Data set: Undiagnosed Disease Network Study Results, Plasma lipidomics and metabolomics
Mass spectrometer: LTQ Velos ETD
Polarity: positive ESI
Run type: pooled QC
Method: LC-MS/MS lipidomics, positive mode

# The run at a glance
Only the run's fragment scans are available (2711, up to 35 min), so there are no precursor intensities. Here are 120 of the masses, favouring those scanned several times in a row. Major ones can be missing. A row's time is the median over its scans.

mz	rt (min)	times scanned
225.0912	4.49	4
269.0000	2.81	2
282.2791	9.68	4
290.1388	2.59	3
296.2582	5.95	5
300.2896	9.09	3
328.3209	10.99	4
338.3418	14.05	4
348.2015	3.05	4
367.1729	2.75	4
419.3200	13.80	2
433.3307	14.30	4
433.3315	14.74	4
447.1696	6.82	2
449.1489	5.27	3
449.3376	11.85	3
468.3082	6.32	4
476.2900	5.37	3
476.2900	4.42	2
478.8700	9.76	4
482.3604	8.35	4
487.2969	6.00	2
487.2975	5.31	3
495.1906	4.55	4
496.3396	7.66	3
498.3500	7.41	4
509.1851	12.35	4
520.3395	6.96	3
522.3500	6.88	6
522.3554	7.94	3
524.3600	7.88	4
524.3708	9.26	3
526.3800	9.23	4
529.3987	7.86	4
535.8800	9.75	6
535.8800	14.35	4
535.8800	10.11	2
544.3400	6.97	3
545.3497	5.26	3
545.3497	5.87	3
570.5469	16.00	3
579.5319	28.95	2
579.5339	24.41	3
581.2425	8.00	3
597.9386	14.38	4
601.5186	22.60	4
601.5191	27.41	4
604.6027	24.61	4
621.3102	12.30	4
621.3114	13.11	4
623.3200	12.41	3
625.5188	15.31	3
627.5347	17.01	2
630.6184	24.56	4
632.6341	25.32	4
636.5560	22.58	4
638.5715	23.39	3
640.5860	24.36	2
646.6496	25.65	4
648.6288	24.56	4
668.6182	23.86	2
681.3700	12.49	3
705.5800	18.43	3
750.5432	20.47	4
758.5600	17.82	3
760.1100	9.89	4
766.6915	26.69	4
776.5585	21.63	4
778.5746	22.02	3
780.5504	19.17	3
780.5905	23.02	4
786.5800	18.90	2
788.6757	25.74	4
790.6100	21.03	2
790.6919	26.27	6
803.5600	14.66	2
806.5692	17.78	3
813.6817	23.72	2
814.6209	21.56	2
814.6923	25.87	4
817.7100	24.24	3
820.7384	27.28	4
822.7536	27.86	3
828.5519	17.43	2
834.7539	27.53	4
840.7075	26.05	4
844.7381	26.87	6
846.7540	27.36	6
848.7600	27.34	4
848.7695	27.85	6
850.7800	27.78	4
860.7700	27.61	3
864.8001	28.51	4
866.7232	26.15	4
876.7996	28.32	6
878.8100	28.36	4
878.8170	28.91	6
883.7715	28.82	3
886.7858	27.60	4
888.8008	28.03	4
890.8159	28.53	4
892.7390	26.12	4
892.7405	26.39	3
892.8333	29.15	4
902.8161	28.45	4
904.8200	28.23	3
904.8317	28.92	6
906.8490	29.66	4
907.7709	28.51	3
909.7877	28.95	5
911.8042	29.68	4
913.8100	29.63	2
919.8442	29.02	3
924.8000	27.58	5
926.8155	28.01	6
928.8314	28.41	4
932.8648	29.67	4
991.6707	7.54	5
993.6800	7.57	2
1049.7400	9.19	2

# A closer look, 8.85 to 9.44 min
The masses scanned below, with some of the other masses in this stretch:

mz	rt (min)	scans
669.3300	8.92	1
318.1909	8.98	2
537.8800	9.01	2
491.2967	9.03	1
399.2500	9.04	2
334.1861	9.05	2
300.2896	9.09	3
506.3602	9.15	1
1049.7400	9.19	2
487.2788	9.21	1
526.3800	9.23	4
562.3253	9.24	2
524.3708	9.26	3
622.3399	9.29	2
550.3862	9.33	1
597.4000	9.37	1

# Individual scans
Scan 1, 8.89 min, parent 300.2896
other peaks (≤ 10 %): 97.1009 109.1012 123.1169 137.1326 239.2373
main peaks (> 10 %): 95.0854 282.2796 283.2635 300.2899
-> Mass differences fit NH3 to 283.2635, H2O to 282.2796. Likely Palmitoylethanolamide, CCCCCCCCCCCCCCCC(=O)NCCO or a close isomer (C18H37NO2, [M+H]+). Likely class: Organonitrogen compounds.

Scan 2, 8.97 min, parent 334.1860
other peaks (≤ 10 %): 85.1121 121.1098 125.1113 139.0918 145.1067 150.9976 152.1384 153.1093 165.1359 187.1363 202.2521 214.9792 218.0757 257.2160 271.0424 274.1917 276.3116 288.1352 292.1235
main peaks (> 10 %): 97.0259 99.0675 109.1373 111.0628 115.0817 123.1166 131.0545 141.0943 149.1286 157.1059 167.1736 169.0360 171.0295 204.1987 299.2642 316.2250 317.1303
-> By mass alone: 149.1286 C6H17N2O2+, 123.1166 C9H15+.

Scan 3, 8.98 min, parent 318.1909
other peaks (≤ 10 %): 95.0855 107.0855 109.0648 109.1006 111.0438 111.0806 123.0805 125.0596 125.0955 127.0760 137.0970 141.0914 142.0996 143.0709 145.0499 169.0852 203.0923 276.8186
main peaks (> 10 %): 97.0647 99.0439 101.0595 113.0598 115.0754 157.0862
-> C15H28NO6+; most likely C15H24O6 as [M+NH4]+. No structure assigned.
Possible structures for C15H24O6 [M+NH4]+ (probability): CC=COC1C(C2COC(C)(C)O2)OC2OC(C)(C)OC21: 0.11 | none of these: 0.89

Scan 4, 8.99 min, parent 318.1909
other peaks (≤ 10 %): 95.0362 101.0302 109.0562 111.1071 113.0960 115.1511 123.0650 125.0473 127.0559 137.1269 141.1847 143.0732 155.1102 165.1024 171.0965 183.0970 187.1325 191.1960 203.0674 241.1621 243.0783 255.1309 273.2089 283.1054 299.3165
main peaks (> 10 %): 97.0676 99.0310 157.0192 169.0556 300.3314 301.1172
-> The ion is C15H28NO6+. This scan alone may not settle the call. Much of the strong signal is not assigned to this ion.

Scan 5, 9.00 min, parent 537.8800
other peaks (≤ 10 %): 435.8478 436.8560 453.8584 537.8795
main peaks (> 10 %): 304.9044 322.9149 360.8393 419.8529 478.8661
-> Likely inorganic or metal-containing ion.

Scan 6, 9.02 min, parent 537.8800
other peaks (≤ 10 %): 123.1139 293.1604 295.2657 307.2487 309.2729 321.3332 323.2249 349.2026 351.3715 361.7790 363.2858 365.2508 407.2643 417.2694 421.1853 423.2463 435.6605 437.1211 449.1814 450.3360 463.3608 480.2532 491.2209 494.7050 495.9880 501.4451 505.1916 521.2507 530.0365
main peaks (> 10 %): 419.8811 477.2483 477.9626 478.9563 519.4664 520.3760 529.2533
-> Likely inorganic or metal-containing ion. This scan alone may not settle the call.

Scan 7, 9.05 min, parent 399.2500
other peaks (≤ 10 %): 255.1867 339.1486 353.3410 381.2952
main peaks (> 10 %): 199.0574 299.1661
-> The ion is C18H40O7P+. This scan alone may not settle the call. Much of the strong signal is not assigned to this ion.

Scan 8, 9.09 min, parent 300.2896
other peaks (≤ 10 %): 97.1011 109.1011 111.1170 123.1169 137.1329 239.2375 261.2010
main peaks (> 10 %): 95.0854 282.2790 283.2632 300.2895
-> Mass differences fit NH3 to 283.2632, H2O to 282.2790. Likely Palmitoylethanolamide, CCCCCCCCCCCCCCCC(=O)NCCO or a close isomer (C18H37NO2, [M+H]+). Likely class: Organonitrogen compounds.

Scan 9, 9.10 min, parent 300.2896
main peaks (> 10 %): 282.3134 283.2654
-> The ion is C18H38NO2+.

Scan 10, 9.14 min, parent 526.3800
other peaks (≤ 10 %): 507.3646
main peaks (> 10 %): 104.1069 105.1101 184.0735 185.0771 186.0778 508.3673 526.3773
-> Ion formula probably C26H55NO7P+. What was isolated is the M+2 isotope of that ion.

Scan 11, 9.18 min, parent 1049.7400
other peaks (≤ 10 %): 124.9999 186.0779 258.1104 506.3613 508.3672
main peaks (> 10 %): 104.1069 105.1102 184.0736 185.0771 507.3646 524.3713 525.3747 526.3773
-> Ion formula probably C52H109N2O14P2+. What was isolated is the M+2 isotope of that ion.

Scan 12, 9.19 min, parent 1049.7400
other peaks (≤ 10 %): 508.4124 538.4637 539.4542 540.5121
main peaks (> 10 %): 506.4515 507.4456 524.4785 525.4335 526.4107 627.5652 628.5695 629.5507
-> Ion formula probably C52H109N2O14P2+. What was isolated is the M+2 isotope of that ion.

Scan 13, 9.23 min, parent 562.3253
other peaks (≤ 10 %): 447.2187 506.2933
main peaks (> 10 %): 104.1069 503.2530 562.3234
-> Mass differences fit C3H9N to 503.2530. A weak lead: LPC 18:0, C26H54NO7P, [M+K]+.

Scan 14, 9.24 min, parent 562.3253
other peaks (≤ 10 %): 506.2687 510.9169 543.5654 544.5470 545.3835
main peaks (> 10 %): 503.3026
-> Ion formula probably C26H54KNO7P+. This scan alone may not settle the call. Much of the strong signal is not assigned to this ion.

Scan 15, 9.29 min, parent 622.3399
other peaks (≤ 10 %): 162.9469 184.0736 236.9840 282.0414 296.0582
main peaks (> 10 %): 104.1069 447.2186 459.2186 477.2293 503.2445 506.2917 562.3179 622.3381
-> Mass differences fit C2H4O2 to 562.3179. By mass alone: 104.1069 C5H14NO+.

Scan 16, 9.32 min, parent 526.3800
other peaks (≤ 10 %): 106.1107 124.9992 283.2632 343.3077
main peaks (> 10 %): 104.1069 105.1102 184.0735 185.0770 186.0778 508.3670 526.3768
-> Ion formula probably C26H55NO7P+. What was isolated is the M+2 isotope of that ion.

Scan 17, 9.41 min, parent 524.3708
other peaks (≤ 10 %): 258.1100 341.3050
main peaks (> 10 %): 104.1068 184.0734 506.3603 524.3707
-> Comes out with scan 13, and the two masses fit one molecule, C26H54NO7P, as [M+K]+ there and [M+H]+ here. lysophosphatidylcholine; LPC 18:0; C26H54NO7P; [M+H]+.

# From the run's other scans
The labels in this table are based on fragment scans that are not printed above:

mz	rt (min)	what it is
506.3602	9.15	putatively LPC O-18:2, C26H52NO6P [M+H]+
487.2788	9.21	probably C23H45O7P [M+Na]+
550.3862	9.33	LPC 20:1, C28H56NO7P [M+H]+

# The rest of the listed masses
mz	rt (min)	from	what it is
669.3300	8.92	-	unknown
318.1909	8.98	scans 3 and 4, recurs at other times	probably C15H24O6 [M+NH4]+ (perhaps background, or a peak's tail)
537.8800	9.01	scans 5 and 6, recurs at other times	probably an inorganic or metal-containing ion (perhaps background, or a peak's tail)
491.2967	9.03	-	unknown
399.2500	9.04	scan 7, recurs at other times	probably C18H40O7P+ (the spectrum may be mixed) (perhaps background, or a peak's tail)
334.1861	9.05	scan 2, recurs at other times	unknown (perhaps background, or a peak's tail)
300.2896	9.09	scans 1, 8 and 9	likely Palmitoylethanolamide or an isomer, C18H37NO2 [M+H]+
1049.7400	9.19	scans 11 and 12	perhaps an isotope peak of C52H109N2O14P2+
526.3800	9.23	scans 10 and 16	perhaps an isotope peak of C26H55NO7P+
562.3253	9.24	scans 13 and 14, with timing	probably [M+K]+ of the molecule that gives 524.3708 (LPC 18:0)
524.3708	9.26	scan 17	LPC 18:0, C26H54NO7P [M+H]+
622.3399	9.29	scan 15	unknown
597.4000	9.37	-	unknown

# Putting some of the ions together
- At 9.26 min, 2 masses probably come from one molecule, LPC 18:0 (C26H54NO7P): 524.3708 [M+H]+ and 562.3253 [M+K]+.